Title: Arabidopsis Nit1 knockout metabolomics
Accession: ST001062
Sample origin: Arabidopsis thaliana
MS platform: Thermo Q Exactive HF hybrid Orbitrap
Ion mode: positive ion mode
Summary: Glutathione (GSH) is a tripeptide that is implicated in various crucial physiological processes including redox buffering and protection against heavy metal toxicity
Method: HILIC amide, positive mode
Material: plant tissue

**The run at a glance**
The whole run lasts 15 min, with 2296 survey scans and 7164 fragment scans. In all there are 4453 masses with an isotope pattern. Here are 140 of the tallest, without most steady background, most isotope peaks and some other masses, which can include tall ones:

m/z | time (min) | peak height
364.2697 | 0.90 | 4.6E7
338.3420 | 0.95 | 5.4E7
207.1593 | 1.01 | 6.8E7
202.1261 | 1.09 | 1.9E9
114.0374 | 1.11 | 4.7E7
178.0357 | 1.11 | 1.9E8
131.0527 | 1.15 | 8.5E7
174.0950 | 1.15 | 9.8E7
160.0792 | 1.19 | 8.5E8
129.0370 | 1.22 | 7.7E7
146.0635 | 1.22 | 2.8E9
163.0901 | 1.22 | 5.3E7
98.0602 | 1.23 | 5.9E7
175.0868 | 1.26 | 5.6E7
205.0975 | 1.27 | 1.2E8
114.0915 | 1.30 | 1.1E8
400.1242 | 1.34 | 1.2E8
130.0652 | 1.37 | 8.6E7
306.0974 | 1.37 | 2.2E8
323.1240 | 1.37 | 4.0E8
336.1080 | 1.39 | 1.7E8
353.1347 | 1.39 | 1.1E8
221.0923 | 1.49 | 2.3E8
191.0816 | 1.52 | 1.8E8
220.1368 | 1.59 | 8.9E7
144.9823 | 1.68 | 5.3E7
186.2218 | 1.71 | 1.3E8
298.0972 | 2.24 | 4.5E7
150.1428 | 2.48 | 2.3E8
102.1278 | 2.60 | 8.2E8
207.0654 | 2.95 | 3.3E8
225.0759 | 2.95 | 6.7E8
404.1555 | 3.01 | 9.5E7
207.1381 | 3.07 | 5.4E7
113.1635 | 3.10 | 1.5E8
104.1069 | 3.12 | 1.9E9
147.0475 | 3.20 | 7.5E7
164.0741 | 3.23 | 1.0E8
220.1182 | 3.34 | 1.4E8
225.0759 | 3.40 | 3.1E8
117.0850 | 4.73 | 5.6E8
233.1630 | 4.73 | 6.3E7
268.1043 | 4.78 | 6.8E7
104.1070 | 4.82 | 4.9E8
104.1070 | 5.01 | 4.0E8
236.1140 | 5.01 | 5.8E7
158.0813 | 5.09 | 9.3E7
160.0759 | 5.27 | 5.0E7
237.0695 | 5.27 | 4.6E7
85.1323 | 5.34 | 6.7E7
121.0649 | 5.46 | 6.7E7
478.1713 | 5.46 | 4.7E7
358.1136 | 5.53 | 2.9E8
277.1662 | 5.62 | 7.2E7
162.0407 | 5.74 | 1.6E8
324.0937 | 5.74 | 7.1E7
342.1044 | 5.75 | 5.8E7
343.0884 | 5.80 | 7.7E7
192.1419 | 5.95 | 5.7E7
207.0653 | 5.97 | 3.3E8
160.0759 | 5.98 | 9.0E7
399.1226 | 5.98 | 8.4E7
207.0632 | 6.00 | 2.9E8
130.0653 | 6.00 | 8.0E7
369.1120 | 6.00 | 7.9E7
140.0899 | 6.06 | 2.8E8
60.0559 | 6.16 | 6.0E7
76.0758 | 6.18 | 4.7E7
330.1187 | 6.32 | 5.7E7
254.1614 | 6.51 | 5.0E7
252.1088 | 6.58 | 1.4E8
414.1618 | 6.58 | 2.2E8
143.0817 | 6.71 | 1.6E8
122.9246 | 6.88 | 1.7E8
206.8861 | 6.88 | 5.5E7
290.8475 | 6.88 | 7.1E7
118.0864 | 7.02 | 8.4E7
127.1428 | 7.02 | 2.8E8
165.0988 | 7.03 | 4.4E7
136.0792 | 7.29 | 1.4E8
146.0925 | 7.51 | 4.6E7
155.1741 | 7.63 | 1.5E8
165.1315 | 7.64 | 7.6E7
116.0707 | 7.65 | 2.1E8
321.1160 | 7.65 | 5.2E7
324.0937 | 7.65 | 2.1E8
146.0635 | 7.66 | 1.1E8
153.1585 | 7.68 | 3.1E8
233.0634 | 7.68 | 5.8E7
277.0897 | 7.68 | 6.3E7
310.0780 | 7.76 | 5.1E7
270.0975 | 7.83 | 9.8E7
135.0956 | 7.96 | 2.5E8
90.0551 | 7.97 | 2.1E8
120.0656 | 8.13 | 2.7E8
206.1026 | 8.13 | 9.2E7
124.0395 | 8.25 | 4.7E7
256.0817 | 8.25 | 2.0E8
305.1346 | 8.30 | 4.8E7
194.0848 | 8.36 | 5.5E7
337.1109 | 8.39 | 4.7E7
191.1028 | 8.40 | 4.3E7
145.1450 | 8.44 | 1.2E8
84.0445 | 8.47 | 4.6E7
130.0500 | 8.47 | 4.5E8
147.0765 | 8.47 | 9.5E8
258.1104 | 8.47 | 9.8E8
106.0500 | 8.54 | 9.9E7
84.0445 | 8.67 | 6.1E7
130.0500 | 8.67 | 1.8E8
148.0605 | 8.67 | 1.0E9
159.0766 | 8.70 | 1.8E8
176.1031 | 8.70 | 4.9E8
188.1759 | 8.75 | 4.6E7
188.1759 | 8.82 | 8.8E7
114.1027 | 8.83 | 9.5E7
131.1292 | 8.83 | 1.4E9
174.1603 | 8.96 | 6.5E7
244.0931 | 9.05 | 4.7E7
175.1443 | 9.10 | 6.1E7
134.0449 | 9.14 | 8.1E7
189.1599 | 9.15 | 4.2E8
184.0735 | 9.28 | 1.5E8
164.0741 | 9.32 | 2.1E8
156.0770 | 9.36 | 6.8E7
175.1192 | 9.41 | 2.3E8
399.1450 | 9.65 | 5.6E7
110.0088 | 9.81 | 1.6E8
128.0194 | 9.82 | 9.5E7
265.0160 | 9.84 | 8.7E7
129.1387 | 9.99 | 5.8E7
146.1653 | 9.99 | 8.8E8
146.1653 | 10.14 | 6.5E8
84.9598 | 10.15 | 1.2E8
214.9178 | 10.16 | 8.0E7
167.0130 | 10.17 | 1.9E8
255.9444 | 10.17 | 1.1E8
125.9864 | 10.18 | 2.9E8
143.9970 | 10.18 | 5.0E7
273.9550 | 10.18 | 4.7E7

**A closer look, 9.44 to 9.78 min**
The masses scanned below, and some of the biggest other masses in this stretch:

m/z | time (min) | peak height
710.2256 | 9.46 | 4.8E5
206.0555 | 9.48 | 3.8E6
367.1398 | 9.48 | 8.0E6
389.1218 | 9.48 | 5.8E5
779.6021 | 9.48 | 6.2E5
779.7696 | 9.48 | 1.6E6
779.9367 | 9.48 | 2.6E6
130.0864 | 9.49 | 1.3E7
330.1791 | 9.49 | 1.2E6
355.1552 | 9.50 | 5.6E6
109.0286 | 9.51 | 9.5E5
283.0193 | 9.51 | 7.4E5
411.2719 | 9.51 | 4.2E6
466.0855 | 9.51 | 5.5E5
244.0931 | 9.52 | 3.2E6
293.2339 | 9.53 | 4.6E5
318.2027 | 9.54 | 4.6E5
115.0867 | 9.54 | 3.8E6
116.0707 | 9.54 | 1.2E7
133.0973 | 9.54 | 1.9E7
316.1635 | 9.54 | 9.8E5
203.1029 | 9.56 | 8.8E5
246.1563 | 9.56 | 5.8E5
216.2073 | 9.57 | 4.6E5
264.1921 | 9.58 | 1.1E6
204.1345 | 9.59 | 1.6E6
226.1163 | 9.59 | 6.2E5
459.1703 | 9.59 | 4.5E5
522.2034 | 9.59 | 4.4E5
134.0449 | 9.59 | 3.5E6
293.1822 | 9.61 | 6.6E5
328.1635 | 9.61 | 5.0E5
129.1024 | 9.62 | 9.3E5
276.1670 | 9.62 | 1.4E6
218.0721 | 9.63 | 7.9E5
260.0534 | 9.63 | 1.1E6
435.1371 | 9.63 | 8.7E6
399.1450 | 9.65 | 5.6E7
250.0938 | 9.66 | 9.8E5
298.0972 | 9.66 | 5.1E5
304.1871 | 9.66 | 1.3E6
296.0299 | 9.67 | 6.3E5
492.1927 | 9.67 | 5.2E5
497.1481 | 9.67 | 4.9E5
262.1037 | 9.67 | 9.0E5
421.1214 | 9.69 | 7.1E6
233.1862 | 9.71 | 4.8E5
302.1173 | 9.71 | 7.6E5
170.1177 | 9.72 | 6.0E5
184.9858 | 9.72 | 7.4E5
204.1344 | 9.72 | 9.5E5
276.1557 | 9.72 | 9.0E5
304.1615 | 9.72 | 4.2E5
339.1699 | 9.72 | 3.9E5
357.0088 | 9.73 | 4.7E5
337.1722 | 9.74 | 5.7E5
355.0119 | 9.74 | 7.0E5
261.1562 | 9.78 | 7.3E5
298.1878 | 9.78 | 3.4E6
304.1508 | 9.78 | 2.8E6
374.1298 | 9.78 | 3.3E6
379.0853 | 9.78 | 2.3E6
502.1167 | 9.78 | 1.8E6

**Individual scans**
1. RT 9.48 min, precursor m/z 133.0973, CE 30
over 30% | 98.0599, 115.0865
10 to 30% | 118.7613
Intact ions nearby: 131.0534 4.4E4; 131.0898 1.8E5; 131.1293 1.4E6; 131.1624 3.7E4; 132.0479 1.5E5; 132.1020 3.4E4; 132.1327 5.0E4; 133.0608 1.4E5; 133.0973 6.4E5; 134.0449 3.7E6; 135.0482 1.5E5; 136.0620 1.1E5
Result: Composition C5H13N2O2+; not identified further. This scan alone may not settle the call. Estimated probability 0.97.
Fragment ions: m/z 98.0599 C5H8NO+ (loss of H2O + NH3) | m/z 115.0865 C5H11N2O+ (loss of H2O)

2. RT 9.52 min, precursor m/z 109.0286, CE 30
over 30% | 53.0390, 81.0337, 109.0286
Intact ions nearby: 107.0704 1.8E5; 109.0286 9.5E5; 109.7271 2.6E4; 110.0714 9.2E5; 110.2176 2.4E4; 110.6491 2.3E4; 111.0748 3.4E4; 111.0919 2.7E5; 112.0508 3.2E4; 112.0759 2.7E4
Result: Composition C6H5O2+; not identified further. Estimated probability 0.99.
Fragment ions: m/z 53.0390 C4H5+ (loss of C2O2) | m/z 81.0337 C5H5O+ (loss of CO) | m/z 109.0286 C6H5O2+ precursor

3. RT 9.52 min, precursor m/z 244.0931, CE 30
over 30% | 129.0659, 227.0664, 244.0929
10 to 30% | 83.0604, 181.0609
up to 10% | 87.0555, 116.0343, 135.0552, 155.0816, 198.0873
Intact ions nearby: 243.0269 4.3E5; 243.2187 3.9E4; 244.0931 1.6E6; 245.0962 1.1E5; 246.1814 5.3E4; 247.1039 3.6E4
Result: C9H14N3O5+; most likely C9H13N3O5 as [M+H]+. No structure assigned. Estimated probability 0.87.
Fragment ions: m/z 83.0604 C4H7N2+ | m/z 116.0343 C4H6NO3+ | m/z 129.0659 C5H9N2O2+ | m/z 135.0552 C7H7N2O+ | m/z 181.0609 C8H9N2O3+ (loss of CH5NO2) | m/z 227.0664 C9H11N2O5+ (loss of NH3) | m/z 244.0929 C9H14N3O5+ precursor
Chance of each structure for C9H13N3O5 [M+H]+: 6% gamma-Glutamyl-beta-cyanoalanine, N#CCC(NC(=O)CCC(N)C(=O)O)C(=O)O | 6% N#CCCC(NC(=O)CC(N)C(=O)O)C(=O)O (in silico) | 88% none of these

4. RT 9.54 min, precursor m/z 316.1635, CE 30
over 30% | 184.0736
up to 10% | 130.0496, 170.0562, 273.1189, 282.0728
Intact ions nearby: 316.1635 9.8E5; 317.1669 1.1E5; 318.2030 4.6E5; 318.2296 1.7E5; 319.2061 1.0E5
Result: Candidate ion formulas, none certain: C15H23N3NaO3+ 0.10. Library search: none.

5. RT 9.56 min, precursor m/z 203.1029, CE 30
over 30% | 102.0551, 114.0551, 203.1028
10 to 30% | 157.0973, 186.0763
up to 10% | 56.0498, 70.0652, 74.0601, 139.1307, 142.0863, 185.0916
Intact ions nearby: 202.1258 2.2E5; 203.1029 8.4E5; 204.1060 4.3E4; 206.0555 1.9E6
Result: [M+H]+ of C8H14N2O4; best candidate, uncertain: 1-(3-amino-3-carboxypropyl)azetidine-2-carboxylic acid, NC(CCN1CCC1C(=O)O)C(=O)O. Estimated probability 0.53. Class: Carboxylic acids and derivatives.
Fragment ions: m/z 56.0498 C3H6N+ | m/z 70.0652 C4H8N+ | m/z 74.0601 C3H8NO+ | m/z 102.0551 C4H8NO2+ | m/z 114.0551 C5H8NO2+ (loss of C3H7NO2) | m/z 142.0863 C7H12NO2+ (loss of CH3NO2) | m/z 157.0973 C7H13N2O2+ (loss of CH2O2) | m/z 186.0763 C8H12NO4+ (loss of NH3) | m/z 203.1028 C8H15N2O4+ precursor
Chance of each structure for C8H14N2O4 [M+H]+: 53% 1-(3-amino-3-carboxypropyl)azetidine-2-carboxylic acid, NC(CCN1CCC1C(=O)O)C(=O)O | 47% none of these

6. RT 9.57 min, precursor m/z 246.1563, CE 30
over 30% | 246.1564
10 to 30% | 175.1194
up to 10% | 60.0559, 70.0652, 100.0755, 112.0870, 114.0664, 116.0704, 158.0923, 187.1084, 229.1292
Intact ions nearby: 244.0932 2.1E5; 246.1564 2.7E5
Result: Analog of 2-(2-amino-5-carbamimidamidopentanamido)-3-methylpentanoic acid (CCC(C)C(NC(=O)C(N)CCCN=C(N)N)C(=O)O); mass difference -42.0470, -C3H6. That gives C9H19N5O3 ([M+H]+). The formula is firmer than the structure.
Fragment ions: m/z 70.0652 C4H8N+ | m/z 112.0870 C5H10N3+ | m/z 114.0664 C4H8N3O+ | m/z 116.0704 C5H10NO2+ | m/z 158.0923 C6H12N3O2+ (loss of C3H8N2O) | m/z 175.1194 C6H15N4O2+ (loss of C3H5NO) | m/z 187.1084 C8H15N2O3+ (loss of CH5N3) | m/z 229.1292 C9H17N4O3+ (loss of NH3) | m/z 246.1564 C9H20N5O3+ precursor

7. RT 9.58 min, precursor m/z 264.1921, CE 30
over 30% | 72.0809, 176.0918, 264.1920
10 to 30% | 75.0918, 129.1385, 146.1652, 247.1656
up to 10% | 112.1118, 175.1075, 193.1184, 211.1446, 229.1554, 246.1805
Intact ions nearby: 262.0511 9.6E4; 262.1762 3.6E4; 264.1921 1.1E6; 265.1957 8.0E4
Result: C11H26N3O4+; most likely C11H25N3O4 as [M+H]+. No structure assigned. Estimated probability 0.99.
Fragment ions: m/z 72.0809 C4H10N+ | m/z 75.0918 C3H11N2+ | m/z 112.1118 C7H14N+ | m/z 129.1385 C7H17N2+ | m/z 146.1652 C7H20N3+ | m/z 175.1075 C7H15N2O3+ (loss of C4H11NO) | m/z 176.0918 C7H14NO4+ (loss of C4H12N2) | m/z 193.1184 C7H17N2O4+ (loss of C4H9N) | m/z 229.1554 C11H21N2O3+ (loss of H2O + NH3) | m/z 247.1656 C11H23N2O4+ (loss of NH3) | m/z 264.1920 C11H26N3O4+ precursor

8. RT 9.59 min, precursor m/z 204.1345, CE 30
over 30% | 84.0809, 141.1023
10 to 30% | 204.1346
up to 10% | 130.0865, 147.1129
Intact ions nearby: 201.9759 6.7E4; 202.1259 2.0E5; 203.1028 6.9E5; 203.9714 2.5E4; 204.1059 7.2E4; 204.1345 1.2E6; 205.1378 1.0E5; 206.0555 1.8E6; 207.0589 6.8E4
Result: [M+H]+ of C8H17N3O3; best candidate, uncertain: N(6)-glycyl-lysine, NCC(=O)NCCCCC(N)C(=O)O. Estimated probability 0.51. Class: Carboxylic acids and derivatives.
Fragment ions: m/z 84.0809 C5H10N+ | m/z 130.0865 C6H12NO2+ (loss of C2H6N2O) | m/z 141.1023 C7H13N2O+ (loss of CH5NO2) | m/z 204.1346 C8H18N3O3+ precursor
Chance of each structure for C8H17N3O3 [M+H]+: 51% N(6)-glycyl-lysine, NCC(=O)NCCCCC(N)C(=O)O | 49% none of these

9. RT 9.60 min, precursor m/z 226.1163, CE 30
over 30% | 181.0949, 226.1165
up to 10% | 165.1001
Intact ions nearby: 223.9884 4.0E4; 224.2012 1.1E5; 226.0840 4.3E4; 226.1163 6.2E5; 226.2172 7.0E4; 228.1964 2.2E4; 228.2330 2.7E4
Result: Comes out with scan 8, and the two masses fit one molecule, C8H17N3O3, as [M+H]+ there and [M+Na]+ here. The ion is then C8H17N3NaO3+.
Fragment ions: m/z 165.1001 C7H14N2NaO+ (loss of CH3NO2) | m/z 181.0949 C7H14N2NaO2+ (loss of CH3NO) | m/z 226.1165 C8H17N3NaO3+ precursor

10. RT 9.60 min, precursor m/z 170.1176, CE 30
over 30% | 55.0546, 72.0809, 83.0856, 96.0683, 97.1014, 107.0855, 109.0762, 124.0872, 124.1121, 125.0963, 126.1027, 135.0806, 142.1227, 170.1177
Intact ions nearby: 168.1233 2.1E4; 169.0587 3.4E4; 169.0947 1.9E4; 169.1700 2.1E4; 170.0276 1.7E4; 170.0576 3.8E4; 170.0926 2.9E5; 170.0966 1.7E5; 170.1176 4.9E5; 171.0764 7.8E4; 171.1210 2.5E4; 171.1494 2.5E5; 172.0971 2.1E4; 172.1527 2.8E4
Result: Best ion formula, uncertain: C9H16NO2+. Estimated probability 0.83. The spectrum may be mixed.
Fragment ions: m/z 55.0546 C4H7+ | m/z 72.0809 C4H10N+ (loss of C5H6O2) | m/z 83.0856 C6H11+ (loss of C3H5NO2) | m/z 97.1014 C7H13+ (loss of C2H3NO2) | m/z 107.0855 C8H11+ (loss of CH5NO2) | m/z 124.1121 C8H14N+ (loss of CH2O2) | m/z 125.0963 C8H13O+ (loss of CH3NO) | m/z 135.0806 C9H11O+ (loss of H2O + NH3) | m/z 142.1227 C8H16NO+ (loss of CO) | m/z 170.1177 C9H16NO2+ precursor

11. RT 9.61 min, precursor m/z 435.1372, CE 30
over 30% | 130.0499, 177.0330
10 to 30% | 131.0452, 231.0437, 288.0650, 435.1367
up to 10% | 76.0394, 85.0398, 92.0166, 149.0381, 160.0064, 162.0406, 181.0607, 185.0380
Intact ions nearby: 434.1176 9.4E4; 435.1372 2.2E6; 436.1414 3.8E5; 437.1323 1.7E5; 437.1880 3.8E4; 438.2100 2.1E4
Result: Candidate ion formulas, none certain: C16H27N4O6S2+ 0.65. If right, neutral C16H26N4O6S2, [M+H]+. Under C16H27N4O6S2+: fragment formulas: 288.0650 C10H14N3O5S+, 181.0607 C8H9N2O3+, 160.0064 C5H6NO3S+, 131.0452 C4H7N2O3+, 130.0499 C5H8NO3+, 92.0166 C2H6NOS+, 85.0398 C3H5N2O+, 76.0394 C2H6NO2+. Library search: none.

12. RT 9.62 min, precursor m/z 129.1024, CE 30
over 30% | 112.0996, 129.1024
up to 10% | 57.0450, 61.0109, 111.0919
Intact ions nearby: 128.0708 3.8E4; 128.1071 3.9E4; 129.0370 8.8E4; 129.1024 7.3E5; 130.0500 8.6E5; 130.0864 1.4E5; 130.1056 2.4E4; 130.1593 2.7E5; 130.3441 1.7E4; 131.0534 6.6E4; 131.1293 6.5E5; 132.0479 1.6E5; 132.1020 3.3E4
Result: C6H13N2O+; most likely C6H12N2O as [M+H]+. No structure assigned. Estimated probability 0.86.
Fragment ions: m/z 57.0450 C2H5N2+ (loss of C4H8O) | m/z 129.1024 C6H13N2O+ precursor
Chance of each structure for C6H12N2O [M+H]+: 18% N-(3,4,5,6-tetrahydro-2H-azepin-7-yl)hydroxylamine, ONC1=NCCCCC1 | 7% 1-oxido-4-aza-1-azoniabicyclo[2.2.2]octane, [O-][N+]12CCN(CC1)CC2 | 75% none of these

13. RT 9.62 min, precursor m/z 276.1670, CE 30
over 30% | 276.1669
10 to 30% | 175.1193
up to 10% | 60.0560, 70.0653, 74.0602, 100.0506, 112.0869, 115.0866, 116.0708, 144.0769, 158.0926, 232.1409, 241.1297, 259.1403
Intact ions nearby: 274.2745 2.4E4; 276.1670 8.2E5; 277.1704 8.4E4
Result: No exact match. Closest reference: Valylarginine, CC(C)C(N)C(=O)NC(CCCN=C(N)N)C(=O)O ([M+H]+ 274.1874), shifted by +1.9793 (+O -CH2). Formula C10H21N5O4, [M+H]+. The link is tentative.
Fragment ions: m/z 70.0653 C4H8N+ | m/z 74.0602 C3H8NO+ | m/z 112.0869 C5H10N3+ | m/z 115.0866 C5H11N2O+ | m/z 116.0708 C5H10NO2+ | m/z 144.0769 C5H10N3O2+ | m/z 158.0926 C6H12N3O2+ | m/z 175.1193 C6H15N4O2+ | m/z 241.1297 C10H17N4O3+ (loss of H2O + NH3) | m/z 259.1403 C10H19N4O4+ (loss of NH3) | m/z 276.1669 C10H22N5O4+ precursor

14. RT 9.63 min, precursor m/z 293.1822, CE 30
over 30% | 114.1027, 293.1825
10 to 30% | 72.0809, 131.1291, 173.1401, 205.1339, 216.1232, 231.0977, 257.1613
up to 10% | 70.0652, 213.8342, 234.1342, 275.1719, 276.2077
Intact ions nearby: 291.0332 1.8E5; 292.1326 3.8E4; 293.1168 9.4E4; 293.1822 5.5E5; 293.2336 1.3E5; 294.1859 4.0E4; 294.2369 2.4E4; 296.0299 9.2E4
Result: C11H25N4O5+; most likely C11H24N4O5 as [M+H]+. No structure assigned. Estimated probability 0.95. Class: Organooxygen compounds.
Fragment ions: m/z 70.0652 C4H8N+ | m/z 72.0809 C4H10N+ | m/z 114.1027 C5H12N3+ | m/z 131.1291 C5H15N4+ | m/z 173.1401 C7H17N4O+ | m/z 216.1232 C10H18NO4+ (loss of CH7N3O) | m/z 234.1342 C10H20NO5+ (loss of CH5N3) | m/z 257.1613 C11H21N4O3+ (loss of 2 H2O) | m/z 275.1719 C11H23N4O4+ (loss of H2O) | m/z 293.1825 C11H25N4O5+ precursor
Chance of each structure for C11H24N4O5 [M+H]+: 10% NC(N)=NCCCCNCC(=O)C(O)C(O)C(O)CO (in silico) | 5% NC(N)=NCCCCNC(C=O)C(O)C(O)C(O)CO (in silico) | 3% NC(N)=NCCCCNCC1(O)OCC(O)C(O)C1O (in silico) | 82% none of these

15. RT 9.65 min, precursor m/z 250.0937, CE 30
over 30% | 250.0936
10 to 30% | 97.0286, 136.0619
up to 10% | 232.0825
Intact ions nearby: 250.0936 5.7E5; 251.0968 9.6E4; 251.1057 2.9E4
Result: Composition C10H12N5O3+; not identified further. May be an in-source fragment. Estimated probability 0.99.
Fragment ions: m/z 97.0286 C5H5O2+ | m/z 136.0619 C5H6N5+ | m/z 250.0936 C10H12N5O3+ precursor

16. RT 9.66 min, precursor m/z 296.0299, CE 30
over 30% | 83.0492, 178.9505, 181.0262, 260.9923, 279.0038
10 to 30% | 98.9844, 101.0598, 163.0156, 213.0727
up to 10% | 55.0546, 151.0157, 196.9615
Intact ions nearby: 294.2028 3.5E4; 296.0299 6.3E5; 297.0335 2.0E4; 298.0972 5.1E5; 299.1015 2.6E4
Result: C5H16NO9P2+; most likely C5H12O9P2 as [M+NH4]+. No structure assigned. Estimated probability 0.99.
Fragment ions: m/z 83.0492 C5H7O+ | m/z 98.9844 H4O4P+ | m/z 101.0598 C5H9O2+ | m/z 178.9505 H5O7P2+ | m/z 260.9923 C5H11O8P2+ (loss of H2O + NH3) | m/z 279.0038 C5H13O9P2+ (loss of NH3)
Chance of each structure for C5H12O9P2 [M+NH4]+: 42% 3-Methyl-1,2,3,4-tetrahydroxybutane-1,3-cyclic bisphosphate, CC1(CO)OP(=O)(O)OP(=O)(O)OCC1O | 23% O=P(O)(O)OP(=O)(O)OCC1OCCC1O | 35% none of these

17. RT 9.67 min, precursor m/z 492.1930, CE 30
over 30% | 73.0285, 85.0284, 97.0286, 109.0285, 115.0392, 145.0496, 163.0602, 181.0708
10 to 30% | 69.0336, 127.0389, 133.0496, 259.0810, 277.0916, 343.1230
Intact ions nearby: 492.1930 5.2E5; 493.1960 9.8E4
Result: C17H34NO15+; most likely C17H30O15 as [M+NH4]+. No structure assigned. Estimated probability 0.97.
Fragment ions: m/z 69.0336 C4H5O+ | m/z 73.0285 C3H5O2+ | m/z 85.0284 C4H5O2+ | m/z 97.0286 C5H5O2+ | m/z 109.0285 C6H5O2+ | m/z 115.0392 C5H7O3+ | m/z 127.0389 C6H7O3+ | m/z 133.0496 C5H9O4+ | m/z 145.0496 C6H9O4+ | m/z 163.0602 C6H11O5+ | m/z 181.0708 C6H13O6+ | m/z 259.0810 C11H15O7+ | m/z 343.1230 C12H23O11+

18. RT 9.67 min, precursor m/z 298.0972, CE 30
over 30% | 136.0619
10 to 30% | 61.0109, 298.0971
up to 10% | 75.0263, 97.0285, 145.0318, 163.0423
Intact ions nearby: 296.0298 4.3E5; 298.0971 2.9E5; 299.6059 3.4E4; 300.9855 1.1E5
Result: [M+H]+ of 5'-methylthioadenosine (C11H15N5O3S); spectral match. CSCC1OC(n2cnc3c(N)ncnc32)C(O)C1O. Belongs to 5-deoxyribonucleosides.
Fragment ions: m/z 61.0109 C2H5S+ | m/z 75.0263 C3H7S+ | m/z 97.0285 C5H5O2+ | m/z 136.0619 C5H6N5+ protonated adenine | m/z 145.0318 C6H9O2S+ | m/z 163.0423 C6H11O3S+ from *C1OC(CSC)C(O)C1O | m/z 298.0971 C11H16N5O3S+ precursor

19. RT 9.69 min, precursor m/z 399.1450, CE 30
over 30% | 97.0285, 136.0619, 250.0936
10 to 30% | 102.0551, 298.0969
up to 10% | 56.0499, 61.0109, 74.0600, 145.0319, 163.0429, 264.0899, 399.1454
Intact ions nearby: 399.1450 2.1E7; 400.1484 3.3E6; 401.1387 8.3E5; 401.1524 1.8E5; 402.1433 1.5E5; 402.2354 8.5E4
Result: Neutral formula C15H22N6O5S ([M+H]+); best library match S-adenosyl-L-methionine, SMILES C[S+](CCC(N)C(=O)[O-])CC1OC(n2cnc3c(N)ncnc32)C(O)C1O. Class: Nucleosides, nucleotides, and analogues / 5-deoxyribonucleosides.
Fragment ions: m/z 56.0499 C3H6N+ | m/z 61.0109 C2H5S+ | m/z 74.0600 C3H8NO+ | m/z 97.0285 C5H5O2+ | m/z 102.0551 C4H8NO2+ | m/z 136.0619 C5H6N5+ protonated adenine | m/z 145.0319 C6H9O2S+ | m/z 163.0429 C6H11O3S+ | m/z 250.0936 C10H12N5O3+ from *CC1OC(n2cnc3c(N)ncnc32)C(O)C1O | m/z 264.0899 C10H18NO5S+ from *C1OC(C[S+](C)CCC(N)C(=O)[O-])C(O)C1O | m/z 298.0969 C11H16N5O3S+ | m/z 399.1454 C15H23N6O5S+ precursor

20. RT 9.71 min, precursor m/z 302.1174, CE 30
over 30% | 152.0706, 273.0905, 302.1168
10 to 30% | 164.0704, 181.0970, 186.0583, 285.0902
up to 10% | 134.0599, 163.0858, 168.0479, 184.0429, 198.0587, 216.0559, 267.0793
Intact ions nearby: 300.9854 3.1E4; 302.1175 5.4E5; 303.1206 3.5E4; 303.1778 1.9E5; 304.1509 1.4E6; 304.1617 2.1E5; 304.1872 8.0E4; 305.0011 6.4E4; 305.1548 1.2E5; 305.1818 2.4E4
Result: C12H20N3O4S+; most likely C12H19N3O4S as [M+H]+. No structure assigned. Estimated probability 0.96. Class: Pyridines and derivatives.
Fragment ions: m/z 134.0599 C8H8NO+ | m/z 152.0706 C8H10NO2+ | m/z 164.0704 C9H10NO2+ | m/z 168.0479 C8H10NOS+ | m/z 181.0970 C9H13N2O2+ | m/z 186.0583 C8H12NO2S+ | m/z 198.0587 C9H12NO2S+ | m/z 267.0793 C12H15N2O3S+ (loss of H2O + NH3) | m/z 273.0905 C11H17N2O4S+ (loss of CH3N) | m/z 285.0902 C12H17N2O4S+ (loss of NH3) | m/z 302.1168 C12H20N3O4S+ precursor

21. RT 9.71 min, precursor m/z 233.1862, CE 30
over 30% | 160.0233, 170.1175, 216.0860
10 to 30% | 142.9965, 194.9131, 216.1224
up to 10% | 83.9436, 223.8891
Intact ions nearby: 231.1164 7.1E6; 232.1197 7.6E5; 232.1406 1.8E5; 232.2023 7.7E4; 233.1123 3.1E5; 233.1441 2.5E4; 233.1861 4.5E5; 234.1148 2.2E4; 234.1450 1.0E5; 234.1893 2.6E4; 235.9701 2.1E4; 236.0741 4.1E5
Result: Best ion formula, uncertain: C11H25N2O3+.

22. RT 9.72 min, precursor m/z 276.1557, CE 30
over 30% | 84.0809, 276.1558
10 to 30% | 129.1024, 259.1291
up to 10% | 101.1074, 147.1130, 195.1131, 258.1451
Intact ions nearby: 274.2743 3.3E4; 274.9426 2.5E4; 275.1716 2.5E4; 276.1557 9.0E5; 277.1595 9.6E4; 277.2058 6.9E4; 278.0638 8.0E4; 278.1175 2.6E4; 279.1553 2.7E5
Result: Tentatively lysylglutamic acid, NCCCCC(N)C(=O)NC(CCC(=O)O)C(=O)O or a related isomer (C11H21N3O5, [M+H]+). Estimated probability 0.52. Class: Carboxylic acids and derivatives.
Fragment ions: m/z 84.0809 C5H10N+ | m/z 101.1074 C5H13N2+ | m/z 129.1024 C6H13N2O+ | m/z 147.1130 C6H15N2O2+ | m/z 259.1291 C11H19N2O5+ (loss of NH3) | m/z 276.1558 C11H22N3O5+ precursor

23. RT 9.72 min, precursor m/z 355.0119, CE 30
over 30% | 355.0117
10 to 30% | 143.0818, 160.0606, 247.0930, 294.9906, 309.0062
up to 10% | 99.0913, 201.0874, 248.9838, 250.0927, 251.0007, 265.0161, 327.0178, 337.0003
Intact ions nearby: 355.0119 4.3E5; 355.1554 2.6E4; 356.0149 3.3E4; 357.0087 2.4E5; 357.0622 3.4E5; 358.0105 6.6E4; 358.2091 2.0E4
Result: Losses from the precursor: CH2O2 to 309.0062, C2H4O2 to 294.9906. Small ions: 143.0818 C6H11N2O2+, 99.0913 C5H11N2+. No confident formula. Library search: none.

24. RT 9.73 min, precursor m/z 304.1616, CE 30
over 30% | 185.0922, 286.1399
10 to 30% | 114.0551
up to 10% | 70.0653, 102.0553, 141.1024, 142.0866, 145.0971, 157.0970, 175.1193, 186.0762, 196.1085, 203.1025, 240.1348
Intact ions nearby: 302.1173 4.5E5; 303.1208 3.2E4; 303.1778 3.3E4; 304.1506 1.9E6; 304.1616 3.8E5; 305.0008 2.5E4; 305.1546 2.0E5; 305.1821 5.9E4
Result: C11H22N5O5+; most likely C11H21N5O5 as [M+H]+. No structure assigned. Estimated probability 0.92. Class: Carboxylic acids and derivatives. This scan alone may not settle the call. The spectrum may be mixed.
Fragment ions: m/z 70.0653 C4H8N+ | m/z 114.0551 C5H8NO2+ | m/z 141.1024 C7H13N2O+ | m/z 142.0866 C7H12NO2+ | m/z 145.0971 C6H13N2O2+ | m/z 157.0970 C7H13N2O2+ | m/z 175.1193 C6H15N4O2+ | m/z 185.0922 C8H13N2O3+ | m/z 186.0762 C8H12NO4+ | m/z 196.1085 C9H14N3O2+ | m/z 203.1025 C8H15N2O4+
Chance of each structure for C11H21N5O5 [M+H]+: 13% gamma-Glutamylarginine, N=C(N)NCCCC(NC(=O)CCC(N)C(=O)O)C(=O)O | 10% N=C(N)NCCCC(NC(CCC(N)=O)C(=O)O)C(=O)O (in silico) | 77% none of these

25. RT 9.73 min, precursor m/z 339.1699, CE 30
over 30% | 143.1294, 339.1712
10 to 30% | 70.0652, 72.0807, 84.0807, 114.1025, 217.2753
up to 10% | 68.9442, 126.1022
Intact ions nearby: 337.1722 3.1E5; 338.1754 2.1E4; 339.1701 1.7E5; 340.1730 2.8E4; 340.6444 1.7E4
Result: Candidate ion formulas, none certain: C12H27N4O5S+ 0.69. If right, neutral C12H26N4O5S, [M+H]+. Under C12H27N4O5S+: peaks explained: 143.1294 C6H15N4+, 126.1022 C6H12N3+, 114.1025 C5H12N3+, 84.0807 C5H10N+, 72.0807 C4H10N+, 70.0652 C4H8N+. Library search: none.

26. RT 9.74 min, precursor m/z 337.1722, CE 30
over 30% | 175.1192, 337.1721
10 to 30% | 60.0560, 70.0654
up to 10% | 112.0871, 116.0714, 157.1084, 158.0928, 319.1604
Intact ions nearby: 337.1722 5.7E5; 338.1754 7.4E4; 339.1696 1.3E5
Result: C12H25N4O7+; most likely C12H24N4O7 as [M+H]+. No structure assigned. Estimated probability 0.98. Class: Carboxylic acids and derivatives.
Fragment ions: m/z 70.0654 C4H8N+ | m/z 116.0714 C5H10NO2+ | m/z 157.1084 C6H13N4O+ | m/z 158.0928 C6H12N3O2+ | m/z 175.1192 C6H15N4O2+ | m/z 337.1721 C12H25N4O7+ precursor
Chance of each structure for C12H24N4O7 [M+H]+: 7% N2-Fructopyranosylarginine, N=C(N)NCCCC(NCC1(O)OCC(O)C(O)C1O)C(=O)O | 3% N=C(N)N(CCCC(N)C(=O)O)CC1(O)OCC(O)C(O)C1O | 90% none of these

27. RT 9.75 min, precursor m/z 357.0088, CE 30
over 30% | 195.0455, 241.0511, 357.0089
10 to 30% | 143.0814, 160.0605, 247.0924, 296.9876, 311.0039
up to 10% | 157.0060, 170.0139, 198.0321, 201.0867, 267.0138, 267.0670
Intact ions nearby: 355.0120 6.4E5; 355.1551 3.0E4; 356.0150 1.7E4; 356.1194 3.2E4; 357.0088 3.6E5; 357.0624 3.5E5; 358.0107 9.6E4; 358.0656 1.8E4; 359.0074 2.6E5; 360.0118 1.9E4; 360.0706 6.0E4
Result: Losses from the precursor: CH2O2 to 311.0039, C2H4O2 to 296.9876. Small ions: 143.0814 C6H11N2O2+. No confident formula. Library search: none.

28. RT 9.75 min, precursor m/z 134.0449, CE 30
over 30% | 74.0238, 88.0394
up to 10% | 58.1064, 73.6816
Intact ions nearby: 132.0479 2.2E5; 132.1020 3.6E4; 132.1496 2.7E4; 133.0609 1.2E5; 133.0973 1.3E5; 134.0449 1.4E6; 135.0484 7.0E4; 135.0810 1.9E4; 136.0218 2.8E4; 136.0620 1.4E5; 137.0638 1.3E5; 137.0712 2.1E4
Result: [M+H]+ of C4H7NO4: Aspartic acid, NC(CC(=O)O)C(=O)O. Estimated probability 0.93. Class: Carboxylic acids and derivatives.
Fragment ions: m/z 74.0238 C2H4NO2+ (loss of C2H4O2) | m/z 88.0394 C3H6NO2+ (loss of CH2O2)
Chance of each structure for C4H7NO4 [M+H]+: 93% Aspartic acid, NC(CC(=O)O)C(=O)O | 7% none of these

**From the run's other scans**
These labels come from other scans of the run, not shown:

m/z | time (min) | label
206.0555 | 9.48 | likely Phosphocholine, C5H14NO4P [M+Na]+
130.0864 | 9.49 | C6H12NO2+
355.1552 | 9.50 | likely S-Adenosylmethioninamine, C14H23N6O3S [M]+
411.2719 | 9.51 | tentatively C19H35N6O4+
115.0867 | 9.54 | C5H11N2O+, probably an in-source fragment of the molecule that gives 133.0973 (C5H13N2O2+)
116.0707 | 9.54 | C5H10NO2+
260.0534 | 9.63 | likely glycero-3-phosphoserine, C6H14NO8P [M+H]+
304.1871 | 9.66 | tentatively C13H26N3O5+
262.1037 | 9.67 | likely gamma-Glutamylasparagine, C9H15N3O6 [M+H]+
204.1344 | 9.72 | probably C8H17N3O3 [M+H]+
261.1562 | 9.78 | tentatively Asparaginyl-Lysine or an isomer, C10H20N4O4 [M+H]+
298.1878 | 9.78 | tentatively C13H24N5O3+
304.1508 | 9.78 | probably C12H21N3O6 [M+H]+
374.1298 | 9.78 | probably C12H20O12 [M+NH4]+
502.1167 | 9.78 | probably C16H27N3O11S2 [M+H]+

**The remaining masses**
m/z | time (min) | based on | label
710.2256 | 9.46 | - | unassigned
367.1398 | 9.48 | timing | probably [2M+H]+ of the molecule that gives 206.0555 (likely Phosphocholine)
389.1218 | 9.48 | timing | probably [2M+Na]+ of the molecule that gives 206.0555 (likely Phosphocholine)
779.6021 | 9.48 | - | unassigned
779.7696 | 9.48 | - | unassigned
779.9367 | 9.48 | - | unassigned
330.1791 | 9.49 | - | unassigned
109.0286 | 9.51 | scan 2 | C6H5O2+
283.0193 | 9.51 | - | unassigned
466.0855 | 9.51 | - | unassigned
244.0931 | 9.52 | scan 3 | probably C9H13N3O5 [M+H]+
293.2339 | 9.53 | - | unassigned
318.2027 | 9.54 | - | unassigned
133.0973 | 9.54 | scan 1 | probably C5H13N2O2+
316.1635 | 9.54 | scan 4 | unassigned
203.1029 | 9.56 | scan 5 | tentatively 1-(3-amino-3-carboxypropyl)azetidine-2-carboxylic acid, C8H14N2O4 [M+H]+
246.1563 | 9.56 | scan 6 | probably C9H19N5O3 [M+H]+
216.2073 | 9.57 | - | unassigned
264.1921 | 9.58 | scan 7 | probably C11H25N3O4 [M+H]+
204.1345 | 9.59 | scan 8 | tentatively N(6)-glycyl-lysine, C8H17N3O3 [M+H]+
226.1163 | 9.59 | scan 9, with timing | probably [M+Na]+ of the molecule that gives 204.1345 (tentatively N(6)-glycyl-lysine)
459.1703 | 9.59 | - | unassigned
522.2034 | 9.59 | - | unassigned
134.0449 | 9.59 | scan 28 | Aspartic acid, C4H7NO4 [M+H]+
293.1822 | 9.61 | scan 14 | probably C11H24N4O5 [M+H]+
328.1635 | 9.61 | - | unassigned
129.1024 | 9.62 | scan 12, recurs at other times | probably C6H12N2O [M+H]+ (perhaps background, or a peak's tail)
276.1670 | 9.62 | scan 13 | probably C10H21N5O4 [M+H]+
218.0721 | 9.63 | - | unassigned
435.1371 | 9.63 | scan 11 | unassigned
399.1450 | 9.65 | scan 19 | putatively S-adenosyl-L-methionine, C15H22N6O5S [M+H]+
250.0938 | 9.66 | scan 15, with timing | C10H12N5O3+, probably an in-source fragment of the molecule that gives 399.1450 (putatively S-adenosyl-L-methionine)
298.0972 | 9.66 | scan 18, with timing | putatively 5'-methylthioadenosine, C11H15N5O3S [M+H]+, though it may just be an in-source fragment of the molecule that gives 399.1450 (putatively S-adenosyl-L-methionine)
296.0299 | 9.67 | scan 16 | probably C5H12O9P2 [M+NH4]+
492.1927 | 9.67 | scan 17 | probably C17H30O15 [M+NH4]+
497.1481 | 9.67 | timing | probably [M+Na]+ of the molecule that gives 492.1927 (C17H30O15)
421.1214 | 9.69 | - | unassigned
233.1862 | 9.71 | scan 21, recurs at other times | tentatively C11H25N2O3+ (perhaps background, or a peak's tail)
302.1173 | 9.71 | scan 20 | probably C12H19N3O4S [M+H]+
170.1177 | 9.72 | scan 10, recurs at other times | tentatively C9H16NO2+ (the spectrum may be mixed) (perhaps background, or a peak's tail)
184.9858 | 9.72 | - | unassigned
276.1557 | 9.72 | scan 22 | tentatively lysylglutamic acid or an isomer, C11H21N3O5 [M+H]+
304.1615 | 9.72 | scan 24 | probably C11H21N5O5 [M+H]+ (the spectrum may be mixed)
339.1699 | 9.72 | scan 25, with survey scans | probably an isotope peak of 337.1722
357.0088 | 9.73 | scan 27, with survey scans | probably an isotope peak of 355.0119
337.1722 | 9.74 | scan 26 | probably C12H24N4O7 [M+H]+
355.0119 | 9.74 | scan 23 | unassigned
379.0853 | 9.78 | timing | probably [M+Na]+ of the molecule that gives 374.1298 (C12H20O12)

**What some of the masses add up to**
- At 9.48 min, 3 masses probably come from one molecule, likely Phosphocholine (C5H14NO4P): 206.0555 [M+Na]+, 367.1398 [2M+H]+ and 389.1218 [2M+Na]+.
- At 9.59 min, 2 masses probably come from one molecule, tentatively N(6)-glycyl-lysine (C8H17N3O3): 204.1345 [M+H]+ and 226.1163 [M+Na]+.
- At 9.65 min, 2 masses probably come from one molecule, putatively S-adenosyl-L-methionine (C15H22N6O5S): 399.1450 [M+H]+ and 250.0938 fragment.
- At 9.67 min, 2 masses probably come from one molecule, C17H30O15: 492.1927 [M+NH4]+ and 497.1481 [M+Na]+.
- At 9.78 min, 2 masses probably come from one molecule, C12H20O12: 374.1298 [M+NH4]+ and 379.0853 [M+Na]+.